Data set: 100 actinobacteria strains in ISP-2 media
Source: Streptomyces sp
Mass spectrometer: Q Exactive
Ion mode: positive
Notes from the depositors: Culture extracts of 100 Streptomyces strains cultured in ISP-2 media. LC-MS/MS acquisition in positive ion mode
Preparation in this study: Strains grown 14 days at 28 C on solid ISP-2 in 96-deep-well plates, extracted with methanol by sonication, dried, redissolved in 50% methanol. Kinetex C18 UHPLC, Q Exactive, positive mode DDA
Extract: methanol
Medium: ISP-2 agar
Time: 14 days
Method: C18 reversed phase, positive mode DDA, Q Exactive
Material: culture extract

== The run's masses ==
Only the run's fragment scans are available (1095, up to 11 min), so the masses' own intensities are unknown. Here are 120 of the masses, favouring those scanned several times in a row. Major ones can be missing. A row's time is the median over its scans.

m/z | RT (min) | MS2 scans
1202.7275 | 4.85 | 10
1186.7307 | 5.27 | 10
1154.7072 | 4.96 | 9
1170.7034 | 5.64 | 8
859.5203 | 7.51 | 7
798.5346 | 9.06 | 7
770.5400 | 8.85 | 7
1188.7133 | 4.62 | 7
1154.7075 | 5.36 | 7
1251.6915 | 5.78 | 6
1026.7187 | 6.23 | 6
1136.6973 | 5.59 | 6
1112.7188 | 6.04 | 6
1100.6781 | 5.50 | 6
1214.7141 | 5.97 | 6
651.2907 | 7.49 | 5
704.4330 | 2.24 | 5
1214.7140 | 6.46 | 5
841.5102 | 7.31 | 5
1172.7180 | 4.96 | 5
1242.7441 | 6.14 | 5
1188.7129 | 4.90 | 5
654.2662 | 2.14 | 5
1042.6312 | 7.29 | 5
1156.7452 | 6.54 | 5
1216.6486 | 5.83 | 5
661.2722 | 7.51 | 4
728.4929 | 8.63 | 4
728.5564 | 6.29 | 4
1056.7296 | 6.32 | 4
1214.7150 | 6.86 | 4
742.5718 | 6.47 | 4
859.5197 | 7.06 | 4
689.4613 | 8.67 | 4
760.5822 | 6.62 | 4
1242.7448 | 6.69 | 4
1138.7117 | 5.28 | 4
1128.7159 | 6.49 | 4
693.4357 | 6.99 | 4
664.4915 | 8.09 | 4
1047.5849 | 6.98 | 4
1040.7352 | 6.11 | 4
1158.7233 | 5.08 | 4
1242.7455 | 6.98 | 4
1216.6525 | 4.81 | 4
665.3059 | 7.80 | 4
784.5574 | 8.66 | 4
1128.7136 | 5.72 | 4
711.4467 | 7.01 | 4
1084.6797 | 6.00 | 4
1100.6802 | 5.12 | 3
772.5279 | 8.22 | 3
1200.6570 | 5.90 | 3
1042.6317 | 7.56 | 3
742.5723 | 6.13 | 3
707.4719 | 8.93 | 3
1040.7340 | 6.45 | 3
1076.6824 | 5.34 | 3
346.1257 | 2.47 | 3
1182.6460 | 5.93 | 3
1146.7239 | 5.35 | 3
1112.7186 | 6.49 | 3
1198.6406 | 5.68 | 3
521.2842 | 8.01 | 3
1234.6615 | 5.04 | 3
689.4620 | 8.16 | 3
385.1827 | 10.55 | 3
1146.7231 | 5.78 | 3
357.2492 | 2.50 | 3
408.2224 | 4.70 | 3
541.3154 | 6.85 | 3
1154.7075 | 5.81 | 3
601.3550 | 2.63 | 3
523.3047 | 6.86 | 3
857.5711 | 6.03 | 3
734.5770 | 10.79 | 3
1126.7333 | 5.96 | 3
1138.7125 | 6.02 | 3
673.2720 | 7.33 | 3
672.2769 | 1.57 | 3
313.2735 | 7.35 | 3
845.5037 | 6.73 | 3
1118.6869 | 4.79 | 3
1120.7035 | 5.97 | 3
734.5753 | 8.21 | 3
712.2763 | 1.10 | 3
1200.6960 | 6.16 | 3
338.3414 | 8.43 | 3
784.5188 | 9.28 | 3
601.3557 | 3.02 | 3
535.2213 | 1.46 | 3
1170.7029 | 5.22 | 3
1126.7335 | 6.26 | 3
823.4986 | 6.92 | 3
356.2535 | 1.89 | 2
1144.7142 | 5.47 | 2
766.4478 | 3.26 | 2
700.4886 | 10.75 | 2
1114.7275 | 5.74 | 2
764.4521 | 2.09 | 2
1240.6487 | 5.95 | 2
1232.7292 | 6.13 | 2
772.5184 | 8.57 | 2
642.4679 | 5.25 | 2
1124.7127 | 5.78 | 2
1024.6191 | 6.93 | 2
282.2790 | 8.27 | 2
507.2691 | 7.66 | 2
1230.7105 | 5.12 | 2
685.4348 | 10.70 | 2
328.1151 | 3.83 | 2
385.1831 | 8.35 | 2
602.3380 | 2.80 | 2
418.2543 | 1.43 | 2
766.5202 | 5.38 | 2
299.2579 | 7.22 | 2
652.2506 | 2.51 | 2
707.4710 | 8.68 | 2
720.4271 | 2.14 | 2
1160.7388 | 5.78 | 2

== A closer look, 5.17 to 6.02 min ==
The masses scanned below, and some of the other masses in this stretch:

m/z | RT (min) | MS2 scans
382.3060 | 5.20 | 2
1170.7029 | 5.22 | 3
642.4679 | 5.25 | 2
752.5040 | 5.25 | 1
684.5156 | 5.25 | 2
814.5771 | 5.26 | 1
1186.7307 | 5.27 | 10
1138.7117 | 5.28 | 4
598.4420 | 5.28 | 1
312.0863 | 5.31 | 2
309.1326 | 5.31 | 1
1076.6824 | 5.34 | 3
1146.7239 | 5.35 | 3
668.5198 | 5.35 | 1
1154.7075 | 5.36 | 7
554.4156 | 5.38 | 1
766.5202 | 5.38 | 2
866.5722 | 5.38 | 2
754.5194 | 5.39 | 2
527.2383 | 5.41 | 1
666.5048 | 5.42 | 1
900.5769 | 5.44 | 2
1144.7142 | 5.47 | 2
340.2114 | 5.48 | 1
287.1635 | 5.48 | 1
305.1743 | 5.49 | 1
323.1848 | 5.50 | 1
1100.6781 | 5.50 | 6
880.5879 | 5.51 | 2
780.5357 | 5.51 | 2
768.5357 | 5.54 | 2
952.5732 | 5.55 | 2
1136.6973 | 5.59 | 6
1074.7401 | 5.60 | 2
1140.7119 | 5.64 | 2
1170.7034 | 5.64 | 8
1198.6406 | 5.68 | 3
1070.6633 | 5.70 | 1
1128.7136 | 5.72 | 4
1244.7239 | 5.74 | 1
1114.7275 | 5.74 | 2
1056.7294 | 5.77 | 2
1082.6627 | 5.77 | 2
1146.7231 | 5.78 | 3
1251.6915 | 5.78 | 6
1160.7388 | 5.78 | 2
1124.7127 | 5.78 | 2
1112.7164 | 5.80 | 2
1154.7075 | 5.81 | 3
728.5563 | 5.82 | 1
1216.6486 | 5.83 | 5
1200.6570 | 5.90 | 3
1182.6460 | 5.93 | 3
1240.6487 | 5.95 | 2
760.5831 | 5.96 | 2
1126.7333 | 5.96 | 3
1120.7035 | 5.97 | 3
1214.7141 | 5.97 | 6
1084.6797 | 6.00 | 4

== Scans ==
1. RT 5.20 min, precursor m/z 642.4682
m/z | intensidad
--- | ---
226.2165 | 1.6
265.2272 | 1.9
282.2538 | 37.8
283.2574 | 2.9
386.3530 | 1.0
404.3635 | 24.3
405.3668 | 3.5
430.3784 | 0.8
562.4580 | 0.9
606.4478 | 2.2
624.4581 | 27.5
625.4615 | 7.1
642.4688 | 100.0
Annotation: Best ion formula, uncertain: C34H64N3O8+. Confidence 0.53.
Peaks:
- 642.4688 C34H64N3O8+ precursor
- 624.4581 C34H62N3O7+ (H2O lost)
- 606.4478 C34H60N3O6+ (2 H2O lost)
- 404.3635 C25H46N3O+
- 282.2538 C16H32N3O+
- 265.2272 C16H29N2O+
- 226.2165 C14H28NO+

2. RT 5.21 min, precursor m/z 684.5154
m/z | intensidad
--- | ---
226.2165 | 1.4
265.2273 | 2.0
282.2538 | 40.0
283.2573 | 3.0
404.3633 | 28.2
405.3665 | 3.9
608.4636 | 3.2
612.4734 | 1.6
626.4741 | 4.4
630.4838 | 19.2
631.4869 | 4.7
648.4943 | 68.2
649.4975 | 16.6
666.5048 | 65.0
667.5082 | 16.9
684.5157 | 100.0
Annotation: Precursor loses H2O to 666.5048, 2 H2O to 648.4943, 3 H2O to 630.4838.

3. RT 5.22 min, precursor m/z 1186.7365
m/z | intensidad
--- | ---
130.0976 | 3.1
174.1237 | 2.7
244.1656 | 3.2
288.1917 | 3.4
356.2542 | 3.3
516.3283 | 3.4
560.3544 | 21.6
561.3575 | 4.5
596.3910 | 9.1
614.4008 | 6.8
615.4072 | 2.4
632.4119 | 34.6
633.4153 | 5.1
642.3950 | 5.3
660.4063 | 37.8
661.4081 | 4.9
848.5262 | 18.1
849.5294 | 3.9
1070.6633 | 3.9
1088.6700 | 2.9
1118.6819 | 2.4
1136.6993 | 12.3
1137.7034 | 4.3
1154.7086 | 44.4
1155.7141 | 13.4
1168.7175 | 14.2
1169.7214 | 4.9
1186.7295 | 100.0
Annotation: Precursor loses CH4O to 1154.7086. Small ions: 174.1237 C7H16N3O2+, 130.0976 C5H12N3O+.

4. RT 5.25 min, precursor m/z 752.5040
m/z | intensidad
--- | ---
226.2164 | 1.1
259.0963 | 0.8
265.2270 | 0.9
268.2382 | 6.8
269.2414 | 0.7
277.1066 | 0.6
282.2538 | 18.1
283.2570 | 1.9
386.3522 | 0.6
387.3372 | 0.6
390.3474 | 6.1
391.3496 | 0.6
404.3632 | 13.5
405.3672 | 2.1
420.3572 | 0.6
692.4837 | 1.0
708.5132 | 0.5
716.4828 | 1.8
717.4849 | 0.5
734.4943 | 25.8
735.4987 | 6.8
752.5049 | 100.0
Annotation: Precursor loses H2O to 734.4943.

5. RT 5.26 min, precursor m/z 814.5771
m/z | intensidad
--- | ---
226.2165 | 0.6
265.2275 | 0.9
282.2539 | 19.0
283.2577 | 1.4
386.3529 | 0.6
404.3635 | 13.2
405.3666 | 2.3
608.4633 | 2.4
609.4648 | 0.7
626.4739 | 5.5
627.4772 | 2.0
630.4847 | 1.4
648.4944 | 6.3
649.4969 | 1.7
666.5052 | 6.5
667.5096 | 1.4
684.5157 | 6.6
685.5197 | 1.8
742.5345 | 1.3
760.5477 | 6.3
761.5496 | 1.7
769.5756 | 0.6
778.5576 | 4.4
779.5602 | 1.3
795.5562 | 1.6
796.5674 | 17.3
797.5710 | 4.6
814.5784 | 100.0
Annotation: Precursor loses H2O to 796.5674, 2 H2O to 778.5576, 3 H2O to 760.5477.

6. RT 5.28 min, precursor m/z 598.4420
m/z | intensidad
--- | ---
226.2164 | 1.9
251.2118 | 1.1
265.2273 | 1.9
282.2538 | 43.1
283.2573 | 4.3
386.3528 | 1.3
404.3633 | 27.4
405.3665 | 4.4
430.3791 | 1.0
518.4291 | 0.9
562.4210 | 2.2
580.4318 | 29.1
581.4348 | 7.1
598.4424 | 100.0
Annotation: Ion C32H60N3O7+, likely [M+H]+ of C32H59N3O7; structure open. Confidence 0.74.
Peaks:
- 598.4424 C32H60N3O7+ precursor
- 580.4318 C32H58N3O6+ (H2O lost)
- 562.4210 C32H56N3O5+ (2 H2O lost)
- 404.3633 C25H46N3O+ (C7H14O6 lost)
- 282.2538 C16H32N3O+
- 265.2273 C16H29N2O+
- 226.2164 C14H28NO+

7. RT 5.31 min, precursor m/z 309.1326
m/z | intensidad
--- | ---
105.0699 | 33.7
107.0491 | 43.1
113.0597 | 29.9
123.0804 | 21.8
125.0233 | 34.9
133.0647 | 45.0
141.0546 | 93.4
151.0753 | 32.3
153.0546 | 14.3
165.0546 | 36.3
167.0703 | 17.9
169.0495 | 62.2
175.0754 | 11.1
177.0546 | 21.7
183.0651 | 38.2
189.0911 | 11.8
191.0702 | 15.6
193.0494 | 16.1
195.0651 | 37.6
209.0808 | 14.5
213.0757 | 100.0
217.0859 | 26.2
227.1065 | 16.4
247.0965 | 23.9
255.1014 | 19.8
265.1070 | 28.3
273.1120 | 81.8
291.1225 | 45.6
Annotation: Best ion formula, uncertain: C16H21O6+. Confidence 0.64.
Peaks:
- 291.1225 C16H19O5+ (H2O lost)
- 273.1120 C16H17O4+ (2 H2O lost)
- 265.1070 C14H17O5+ (C2H4O lost)
- 255.1014 C16H15O3+ (3 H2O lost)
- 247.0965 C14H15O4+ (C2H6O2 lost)
- 227.1065 C15H15O2+
- 217.0859 C13H13O3+ (C3H8O3 lost)
- 213.0757 C10H13O5+ (C6H8O lost)
- 209.0808 C11H13O4+ (C5H8O2 lost)
- 195.0651 C10H11O4+ (C6H10O2 lost)
- 193.0494 C10H9O4+ (C6H12O2 lost)
- 191.0702 C11H11O3+ (C5H10O3 lost)
- 189.0911 C12H13O2+ (C4H8O4 lost)
- 183.0651 C9H11O4+ (C7H10O2 lost)
- 177.0546 C10H9O3+ (C6H12O3 lost)
- 175.0754 C11H11O2+ (C5H10O4 lost)
- 169.0495 C8H9O4+ (C8H12O2 lost)
- 167.0703 C9H11O3+ (C7H10O3 lost)
- 165.0546 C9H9O3+ (C7H12O3 lost)
- 153.0546 C8H9O3+ (C8H12O3 lost)
- 151.0753 C9H11O2+ (C7H10O4 lost)
- 141.0546 C7H9O3+ (C9H12O3 lost)
- 133.0647 C9H9O+ (C7H12O5 lost)
- 125.0233 C6H5O3+ (C10H16O3 lost)
- 123.0804 C8H11O+ (C8H10O5 lost)
- 113.0597 C6H9O2+ (C10H12O4 lost)
- 107.0491 C7H7O+
- 105.0699 C8H9+

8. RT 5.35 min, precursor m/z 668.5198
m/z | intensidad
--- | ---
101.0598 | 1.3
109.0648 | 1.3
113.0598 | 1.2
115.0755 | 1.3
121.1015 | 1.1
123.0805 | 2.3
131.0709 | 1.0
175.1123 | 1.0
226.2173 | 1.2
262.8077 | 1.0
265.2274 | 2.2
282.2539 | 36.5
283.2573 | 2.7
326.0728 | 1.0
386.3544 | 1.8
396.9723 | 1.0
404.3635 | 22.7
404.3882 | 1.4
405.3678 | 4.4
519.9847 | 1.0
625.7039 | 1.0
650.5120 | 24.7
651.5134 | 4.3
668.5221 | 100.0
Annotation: Ranked ion formulas (unconfirmed): C37H70N3O7+, score 0.52. The first would be C37H69N3O7 as [M+H]+. If C37H70N3O7+: fragment formulas: 650.5120 C37H68N3O6+, 404.3635 C25H46N3O+, 282.2539 C16H32N3O+, 265.2274 C16H29N2O+, 123.0805 C8H11O+.

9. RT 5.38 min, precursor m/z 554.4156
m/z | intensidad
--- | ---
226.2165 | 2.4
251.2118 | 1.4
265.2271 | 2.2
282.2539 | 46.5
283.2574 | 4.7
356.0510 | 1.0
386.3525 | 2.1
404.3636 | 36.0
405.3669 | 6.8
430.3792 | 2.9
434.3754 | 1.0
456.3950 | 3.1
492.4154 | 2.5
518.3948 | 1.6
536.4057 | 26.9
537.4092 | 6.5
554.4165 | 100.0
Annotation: Ion C30H56N3O6+; neutral C30H55N3O6, RDBE 5; structure open.
Peaks:
- 554.4165 C30H56N3O6+ precursor
- 536.4057 C30H54N3O5+ (H2O lost)
- 492.4154 C29H54N3O3+ (CH2O3 lost)
- 456.3950 C29H50N3O+
- 430.3792 C27H48N3O+ (C3H8O5 lost)
- 404.3636 C25H46N3O+ (C5H10O5 lost)
- 386.3525 C25H44N3+ (C5H12O6 lost)
- 282.2539 C16H32N3O+
- 265.2271 C16H29N2O+
- 226.2165 C14H28NO+

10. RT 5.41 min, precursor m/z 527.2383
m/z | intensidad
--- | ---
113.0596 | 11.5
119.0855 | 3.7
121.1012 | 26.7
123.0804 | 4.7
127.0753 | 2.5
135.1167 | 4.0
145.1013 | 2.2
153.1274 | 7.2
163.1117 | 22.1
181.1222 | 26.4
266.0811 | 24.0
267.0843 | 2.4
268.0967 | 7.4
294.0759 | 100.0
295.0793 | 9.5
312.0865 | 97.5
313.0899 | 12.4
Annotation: Ion C28H35N2O8+, likely [M+NH4]+ of C28H31NO8; structure open. Confidence 0.95.
Peaks:
- 312.0865 C17H14NO5+
- 294.0759 C17H12NO4+
- 268.0967 C16H14NO3+
- 266.0811 C16H12NO3+
- 181.1222 C11H17O2+
- 163.1117 C11H15O+
- 153.1274 C10H17O+
- 123.0804 C8H11O+
- 121.1012 C9H13+
- 113.0596 C6H9O2+

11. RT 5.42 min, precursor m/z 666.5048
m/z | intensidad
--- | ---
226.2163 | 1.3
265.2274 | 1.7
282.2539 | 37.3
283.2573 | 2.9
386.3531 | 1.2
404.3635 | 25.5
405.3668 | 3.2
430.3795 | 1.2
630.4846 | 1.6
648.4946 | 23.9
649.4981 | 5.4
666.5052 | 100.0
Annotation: Precursor ion composition C37H68N3O7+; no structure assigned.
Peaks:
- 666.5052 C37H68N3O7+ precursor
- 648.4946 C37H66N3O6+ (H2O lost)
- 630.4846 C37H64N3O5+ (2 H2O lost)
- 404.3635 C25H46N3O+
- 282.2539 C16H32N3O+
- 265.2274 C16H29N2O+

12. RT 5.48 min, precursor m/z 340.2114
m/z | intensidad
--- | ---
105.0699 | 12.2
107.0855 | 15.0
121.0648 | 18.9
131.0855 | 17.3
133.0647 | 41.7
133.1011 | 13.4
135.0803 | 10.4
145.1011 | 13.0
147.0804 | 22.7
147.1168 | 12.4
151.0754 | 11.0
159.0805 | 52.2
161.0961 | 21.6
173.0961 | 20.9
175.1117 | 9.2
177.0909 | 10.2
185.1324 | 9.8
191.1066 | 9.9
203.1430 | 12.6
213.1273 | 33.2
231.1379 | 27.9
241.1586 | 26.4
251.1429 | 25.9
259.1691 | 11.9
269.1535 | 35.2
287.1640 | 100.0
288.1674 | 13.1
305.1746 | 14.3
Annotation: Ion C18H30NO5+, likely [M+NH4]+ of C18H26O5; structure open. Confidence 1.00.
Peaks:
- 305.1746 C18H25O4+ (H2O + NH3 lost)
- 287.1640 C18H23O3+ (2 H2O + NH3 lost)
- 269.1535 C18H21O2+
- 259.1691 C17H23O2+
- 251.1429 C18H19O+
- 241.1586 C17H21O+
- 231.1379 C15H19O2+
- 213.1273 C15H17O+
- 203.1430 C14H19O+ (C4H11NO4 lost)
- 191.1066 C12H15O2+ (C6H15NO3 lost)
- 185.1324 C14H17+
- 177.0909 C11H13O2+ (C7H17NO3 lost)
- 175.1117 C12H15O+ (C6H15NO4 lost)
- 173.0961 C12H13O+
- 161.0961 C11H13O+ (C7H17NO4 lost)
- 159.0805 C11H11O+
- 151.0754 C9H11O2+ (C9H19NO3 lost)
- 147.1168 C11H15+ (C7H15NO5 lost)
- 147.0804 C10H11O+ (C8H19NO4 lost)
- 145.1011 C11H13+ (C7H17NO5 lost)
- 135.0803 C9H11O+
- 133.1011 C10H13+
- 133.0647 C9H9O+
- 131.0855 C10H11+
- 121.0648 C8H9O+
- 107.0855 C8H11+
- 105.0699 C8H9+

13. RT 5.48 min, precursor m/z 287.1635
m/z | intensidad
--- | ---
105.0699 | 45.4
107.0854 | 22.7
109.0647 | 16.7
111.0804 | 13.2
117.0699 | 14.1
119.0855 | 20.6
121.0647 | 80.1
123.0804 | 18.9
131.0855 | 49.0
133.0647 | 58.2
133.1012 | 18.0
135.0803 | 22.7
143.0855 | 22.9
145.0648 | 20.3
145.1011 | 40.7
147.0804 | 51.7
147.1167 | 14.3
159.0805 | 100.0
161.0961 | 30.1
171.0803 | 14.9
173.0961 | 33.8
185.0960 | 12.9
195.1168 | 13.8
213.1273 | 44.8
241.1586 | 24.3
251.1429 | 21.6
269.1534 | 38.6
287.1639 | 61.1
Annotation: Elutes with scan 12, and together they fit one molecule, C18H26O5, as [M+NH4]+ there and [M+H-2H2O]+ here. The ion is then C18H23O3+.
Peaks:
- 287.1639 C18H23O3+ precursor
- 269.1534 C18H21O2+ (H2O lost)
- 251.1429 C18H19O+ (2 H2O lost)
- 241.1586 C17H21O+ (CH2O2 lost)
- 213.1273 C15H17O+ (C3H6O2 lost)
- 195.1168 C15H15+ (C3H8O3 lost)
- 185.0960 C13H13O+ (C5H10O2 lost)
- 173.0961 C12H13O+ (C6H10O2 lost)
- 171.0803 C12H11O+ (C6H12O2 lost)
- 161.0961 C11H13O+ (C7H10O2 lost)
- 159.0805 C11H11O+ (C7H12O2 lost)
- 147.1167 C11H15+ (C7H8O3 lost)
- 147.0804 C10H11O+ (C8H12O2 lost)
- 145.1011 C11H13+ (C7H10O3 lost)
- 145.0648 C10H9O+ (C8H14O2 lost)
- 143.0855 C11H11+ (C7H12O3 lost)
- 135.0803 C9H11O+ (C9H12O2 lost)
- 133.1012 C10H13+ (C8H10O3 lost)
- 133.0647 C9H9O+ (C9H14O2 lost)
- 131.0855 C10H11+ (C8H12O3 lost)
- 123.0804 C8H11O+ (C10H12O2 lost)
- 121.0647 C8H9O+ (C10H14O2 lost)
- 119.0855 C9H11+ (C9H12O3 lost)
- 117.0699 C9H9+ (C9H14O3 lost)
- 111.0804 C7H11O+ (C11H12O2 lost)
- 109.0647 C7H9O+ (C11H14O2 lost)
- 107.0854 C8H11+ (C10H12O3 lost)
- 105.0699 C8H9+ (C10H14O3 lost)

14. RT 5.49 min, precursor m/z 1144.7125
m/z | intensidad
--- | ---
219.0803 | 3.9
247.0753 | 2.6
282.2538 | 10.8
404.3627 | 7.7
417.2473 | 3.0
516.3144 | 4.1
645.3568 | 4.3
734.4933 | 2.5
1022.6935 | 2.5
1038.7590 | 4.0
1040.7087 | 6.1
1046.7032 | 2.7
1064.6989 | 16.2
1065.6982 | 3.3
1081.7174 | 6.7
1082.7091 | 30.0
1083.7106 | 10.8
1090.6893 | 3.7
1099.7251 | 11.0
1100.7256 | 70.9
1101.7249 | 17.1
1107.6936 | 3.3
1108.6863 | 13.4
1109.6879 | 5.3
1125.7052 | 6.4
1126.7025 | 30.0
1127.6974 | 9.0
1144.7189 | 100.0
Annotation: Precursor loses H2O to 1126.7025, CO2 to 1100.7256.

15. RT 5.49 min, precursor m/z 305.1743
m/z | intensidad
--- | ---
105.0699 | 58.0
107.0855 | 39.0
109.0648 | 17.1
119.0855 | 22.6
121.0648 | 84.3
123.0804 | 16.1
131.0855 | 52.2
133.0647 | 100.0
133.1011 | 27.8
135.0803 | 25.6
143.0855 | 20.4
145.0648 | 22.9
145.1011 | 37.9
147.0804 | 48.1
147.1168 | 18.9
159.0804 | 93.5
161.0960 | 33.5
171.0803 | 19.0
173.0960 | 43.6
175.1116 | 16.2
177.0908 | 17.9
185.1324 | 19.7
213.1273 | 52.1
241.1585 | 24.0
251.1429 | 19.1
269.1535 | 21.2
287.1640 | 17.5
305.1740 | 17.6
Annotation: Comes out with scan 12, and together they fit one molecule, C18H26O5, as [M+NH4]+ there and [M+H-H2O]+ here. That would make the ion C18H25O4+.
Peaks:
- 305.1740 C18H25O4+ precursor
- 287.1640 C18H23O3+ (H2O lost)
- 269.1535 C18H21O2+ (2 H2O lost)
- 251.1429 C18H19O+ (3 H2O lost)
- 241.1585 C17H21O+ (CH2O2 + H2O lost)
- 213.1273 C15H17O+ (C3H8O3 lost)
- 185.1324 C14H17+ (C4H8O4 lost)
- 177.0908 C11H13O2+ (C7H12O2 lost)
- 175.1116 C12H15O+ (C6H10O3 lost)
- 173.0960 C12H13O+ (C6H12O3 lost)
- 171.0803 C12H11O+ (C6H14O3 lost)
- 161.0960 C11H13O+ (C7H12O3 lost)
- 159.0804 C11H11O+ (C7H14O3 lost)
- 147.1168 C11H15+ (C7H10O4 lost)
- 147.0804 C10H11O+ (C8H14O3 lost)
- 145.1011 C11H13+ (C7H12O4 lost)
- 145.0648 C10H9O+ (C8H16O3 lost)
- 143.0855 C11H11+ (C7H14O4 lost)
- 135.0803 C9H11O+ (C9H14O3 lost)
- 133.1011 C10H13+ (C8H12O4 lost)
- 133.0647 C9H9O+ (C9H16O3 lost)
- 131.0855 C10H11+ (C8H14O4 lost)
- 123.0804 C8H11O+ (C10H14O3 lost)
- 121.0648 C8H9O+ (C10H16O3 lost)
- 119.0855 C9H11+ (C9H14O4 lost)
- 109.0648 C7H9O+ (C11H16O3 lost)
- 107.0855 C8H11+ (C10H14O4 lost)
- 105.0699 C8H9+

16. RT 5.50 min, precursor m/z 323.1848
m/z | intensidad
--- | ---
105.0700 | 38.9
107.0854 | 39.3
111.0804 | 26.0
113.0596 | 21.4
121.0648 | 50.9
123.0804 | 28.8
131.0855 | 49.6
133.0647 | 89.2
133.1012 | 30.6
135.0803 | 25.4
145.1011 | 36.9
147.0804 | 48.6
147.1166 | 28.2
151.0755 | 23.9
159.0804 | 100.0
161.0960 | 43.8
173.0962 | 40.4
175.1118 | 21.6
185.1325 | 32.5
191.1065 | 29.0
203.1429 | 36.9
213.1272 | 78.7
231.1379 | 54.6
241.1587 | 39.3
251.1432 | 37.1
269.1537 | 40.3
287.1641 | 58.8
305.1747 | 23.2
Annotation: Comes out with scan 12, and together they fit one molecule, C18H26O5, as [M+NH4]+ there and [M+H]+ here. That would make the ion C18H27O5+.
Peaks:
- 305.1747 C18H25O4+ (H2O lost)
- 287.1641 C18H23O3+ (2 H2O lost)
- 269.1537 C18H21O2+ (3 H2O lost)
- 251.1432 C18H19O+
- 241.1587 C17H21O+
- 231.1379 C15H19O2+ (C3H8O3 lost)
- 213.1272 C15H17O+
- 203.1429 C14H19O+ (C4H8O4 lost)
- 191.1065 C12H15O2+ (C6H12O3 lost)
- 185.1325 C14H17+ (C4H10O5 lost)
- 175.1118 C12H15O+ (C6H12O4 lost)
- 173.0962 C12H13O+ (C6H14O4 lost)
- 161.0960 C11H13O+ (C7H14O4 lost)
- 159.0804 C11H11O+ (C7H16O4 lost)
- 151.0755 C9H11O2+ (C9H16O3 lost)
- 147.1166 C11H15+ (C7H12O5 lost)
- 147.0804 C10H11O+ (C8H16O4 lost)
- 145.1011 C11H13+ (C7H14O5 lost)
- 135.0803 C9H11O+ (C9H16O4 lost)
- 133.1012 C10H13+ (C8H14O5 lost)
- 133.0647 C9H9O+ (C9H18O4 lost)
- 131.0855 C10H11+ (C8H16O5 lost)
- 123.0804 C8H11O+
- 121.0648 C8H9O+
- 113.0596 C6H9O2+
- 111.0804 C7H11O+
- 107.0854 C8H11+
- 105.0700 C8H9+

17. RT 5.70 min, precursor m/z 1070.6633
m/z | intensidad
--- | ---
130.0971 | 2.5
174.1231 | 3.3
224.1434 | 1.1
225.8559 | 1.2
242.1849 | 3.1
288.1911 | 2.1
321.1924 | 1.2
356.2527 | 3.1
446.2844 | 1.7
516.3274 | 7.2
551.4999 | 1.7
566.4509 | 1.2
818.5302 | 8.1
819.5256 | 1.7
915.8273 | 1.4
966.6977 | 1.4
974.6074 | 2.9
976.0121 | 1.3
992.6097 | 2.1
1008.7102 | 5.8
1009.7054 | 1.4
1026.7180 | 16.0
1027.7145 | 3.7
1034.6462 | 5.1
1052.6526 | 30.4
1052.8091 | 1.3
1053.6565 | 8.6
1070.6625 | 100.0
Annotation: Precursor loses H2O to 1052.6526. Small ions: 174.1231 C7H16N3O2+, 130.0971 C5H12N3O+.

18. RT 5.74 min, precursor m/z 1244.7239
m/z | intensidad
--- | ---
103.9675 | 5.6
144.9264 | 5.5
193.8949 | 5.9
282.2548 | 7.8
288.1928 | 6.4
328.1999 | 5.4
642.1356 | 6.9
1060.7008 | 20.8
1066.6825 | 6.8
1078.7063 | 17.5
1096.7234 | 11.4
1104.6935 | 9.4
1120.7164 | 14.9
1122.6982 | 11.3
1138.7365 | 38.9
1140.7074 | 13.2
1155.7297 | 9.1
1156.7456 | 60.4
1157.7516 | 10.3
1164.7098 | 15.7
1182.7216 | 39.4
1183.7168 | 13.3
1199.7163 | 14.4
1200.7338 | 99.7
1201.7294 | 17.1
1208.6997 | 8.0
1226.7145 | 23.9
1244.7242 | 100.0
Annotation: Precursor loses H2O to 1226.7145, CO2 to 1200.7338.

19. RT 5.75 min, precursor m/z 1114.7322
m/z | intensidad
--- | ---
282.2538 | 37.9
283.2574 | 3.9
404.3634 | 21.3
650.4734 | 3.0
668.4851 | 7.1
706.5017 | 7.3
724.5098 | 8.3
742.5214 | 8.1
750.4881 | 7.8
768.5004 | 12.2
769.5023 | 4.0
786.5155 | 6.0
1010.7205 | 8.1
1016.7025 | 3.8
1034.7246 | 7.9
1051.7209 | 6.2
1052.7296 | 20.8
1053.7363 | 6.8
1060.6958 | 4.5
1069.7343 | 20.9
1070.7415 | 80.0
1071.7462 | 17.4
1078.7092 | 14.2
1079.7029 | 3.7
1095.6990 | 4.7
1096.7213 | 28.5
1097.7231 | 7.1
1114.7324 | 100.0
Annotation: Precursor loses H2O to 1096.7213, 2 H2O to 1078.7092, CO2 to 1070.7415.

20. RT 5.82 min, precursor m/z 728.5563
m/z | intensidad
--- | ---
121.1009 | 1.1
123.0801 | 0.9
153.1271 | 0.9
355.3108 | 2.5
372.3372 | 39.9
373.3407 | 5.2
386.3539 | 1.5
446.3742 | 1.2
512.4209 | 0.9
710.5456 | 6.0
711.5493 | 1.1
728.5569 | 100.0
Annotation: Ranked ion formulas (unconfirmed): C43H74N3O6+, score 0.38. Precursor loses H2O to 710.5456.

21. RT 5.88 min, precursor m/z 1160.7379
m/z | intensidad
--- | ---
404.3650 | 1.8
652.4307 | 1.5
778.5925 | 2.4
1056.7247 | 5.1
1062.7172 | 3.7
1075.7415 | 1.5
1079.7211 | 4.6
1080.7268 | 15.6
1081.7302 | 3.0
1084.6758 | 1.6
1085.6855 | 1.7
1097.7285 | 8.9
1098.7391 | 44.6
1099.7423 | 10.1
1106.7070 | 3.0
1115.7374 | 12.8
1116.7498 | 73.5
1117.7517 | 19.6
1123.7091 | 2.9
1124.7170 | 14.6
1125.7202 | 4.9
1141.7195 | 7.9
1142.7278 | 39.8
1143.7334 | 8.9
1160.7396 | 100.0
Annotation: Best ion formula, uncertain: C59H106N3O19+. This ion alone may not settle the call. Confidence 0.70.
Peaks:
- 1160.7396 C59H106N3O19+ precursor
- 1142.7278 C59H104N3O18+ (H2O lost)
- 1141.7195 C59H103N3O18+•
- 1124.7170 C59H102N3O17+ (2 H2O lost)
- 1116.7498 C58H106N3O17+ (CO2 lost)
- 1106.7070 C59H100N3O16+ (3 H2O lost)
- 1098.7391 C58H104N3O16+ (CH2O3 lost)
- 1079.7211 C55H103N2O18+ (C4H3NO lost)
- 1062.7172 C58H100N3O14+

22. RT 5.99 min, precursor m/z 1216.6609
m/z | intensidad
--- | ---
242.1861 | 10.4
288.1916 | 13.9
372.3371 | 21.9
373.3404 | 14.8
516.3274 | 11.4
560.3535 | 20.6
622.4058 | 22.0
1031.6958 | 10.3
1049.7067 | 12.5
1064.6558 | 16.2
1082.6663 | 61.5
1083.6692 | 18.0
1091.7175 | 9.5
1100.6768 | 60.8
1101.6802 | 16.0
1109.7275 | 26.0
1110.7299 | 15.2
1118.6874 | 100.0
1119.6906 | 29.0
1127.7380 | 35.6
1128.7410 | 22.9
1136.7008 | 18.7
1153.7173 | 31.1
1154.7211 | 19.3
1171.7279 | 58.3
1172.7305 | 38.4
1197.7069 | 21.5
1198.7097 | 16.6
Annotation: Precursor loses H3PO4 to 1118.6874.

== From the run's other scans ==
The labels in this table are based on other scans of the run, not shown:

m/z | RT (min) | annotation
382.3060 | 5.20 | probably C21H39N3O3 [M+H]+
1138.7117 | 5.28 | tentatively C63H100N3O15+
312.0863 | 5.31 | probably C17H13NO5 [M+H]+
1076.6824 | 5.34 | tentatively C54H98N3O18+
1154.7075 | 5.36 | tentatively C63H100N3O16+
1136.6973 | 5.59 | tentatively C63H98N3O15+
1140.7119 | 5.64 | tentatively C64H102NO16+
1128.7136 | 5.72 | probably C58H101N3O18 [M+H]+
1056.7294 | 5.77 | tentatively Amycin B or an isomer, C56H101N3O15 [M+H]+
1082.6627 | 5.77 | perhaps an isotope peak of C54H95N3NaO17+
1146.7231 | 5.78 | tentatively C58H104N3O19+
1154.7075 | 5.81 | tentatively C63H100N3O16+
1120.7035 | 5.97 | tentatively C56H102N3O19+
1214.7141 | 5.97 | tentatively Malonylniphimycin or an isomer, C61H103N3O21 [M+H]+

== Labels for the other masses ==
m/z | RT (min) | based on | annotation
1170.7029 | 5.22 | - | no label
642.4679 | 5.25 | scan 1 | tentatively C34H64N3O8+
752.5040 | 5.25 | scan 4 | no label
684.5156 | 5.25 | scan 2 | no label
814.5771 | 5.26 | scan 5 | no label
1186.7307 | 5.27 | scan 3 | no label
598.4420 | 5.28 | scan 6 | probably C32H59N3O7 [M+H]+
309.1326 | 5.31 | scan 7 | tentatively C16H21O6+
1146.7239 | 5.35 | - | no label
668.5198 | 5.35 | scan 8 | no label
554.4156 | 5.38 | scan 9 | C30H56N3O6+
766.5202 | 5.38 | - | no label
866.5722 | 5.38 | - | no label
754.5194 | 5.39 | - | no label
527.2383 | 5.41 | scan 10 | probably C28H31NO8 [M+NH4]+
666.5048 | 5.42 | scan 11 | C37H68N3O7+
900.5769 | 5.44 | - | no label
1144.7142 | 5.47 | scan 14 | no label
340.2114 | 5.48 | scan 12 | probably C18H26O5 [M+NH4]+
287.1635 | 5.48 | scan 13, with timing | probably [M+H-2H2O]+ of the molecule that gives 340.2114 (C18H26O5)
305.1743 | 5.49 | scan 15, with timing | probably [M+H-H2O]+ of the molecule that gives 340.2114 (C18H26O5)
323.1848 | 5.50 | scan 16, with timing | probably [M+H]+ of the molecule that gives 340.2114 (C18H26O5)
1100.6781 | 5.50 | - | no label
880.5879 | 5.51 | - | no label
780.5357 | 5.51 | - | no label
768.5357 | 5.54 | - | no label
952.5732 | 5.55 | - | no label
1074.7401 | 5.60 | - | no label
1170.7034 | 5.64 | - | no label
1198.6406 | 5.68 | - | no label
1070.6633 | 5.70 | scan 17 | no label
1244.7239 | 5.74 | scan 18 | no label
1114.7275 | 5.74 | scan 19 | no label
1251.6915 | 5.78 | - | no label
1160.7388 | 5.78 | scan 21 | tentatively C59H106N3O19+
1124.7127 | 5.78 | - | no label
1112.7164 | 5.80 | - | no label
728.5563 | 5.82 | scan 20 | no label
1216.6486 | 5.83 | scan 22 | no label
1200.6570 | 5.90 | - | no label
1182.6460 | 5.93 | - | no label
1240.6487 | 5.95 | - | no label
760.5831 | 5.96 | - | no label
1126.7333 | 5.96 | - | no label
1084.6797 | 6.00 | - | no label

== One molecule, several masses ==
- At 5.48 min, 4 masses probably come from one molecule, C18H26O5: 340.2114 [M+NH4]+, 323.1848 [M+H]+, 305.1743 [M+H-H2O]+ and 287.1635 [M+H-2H2O]+.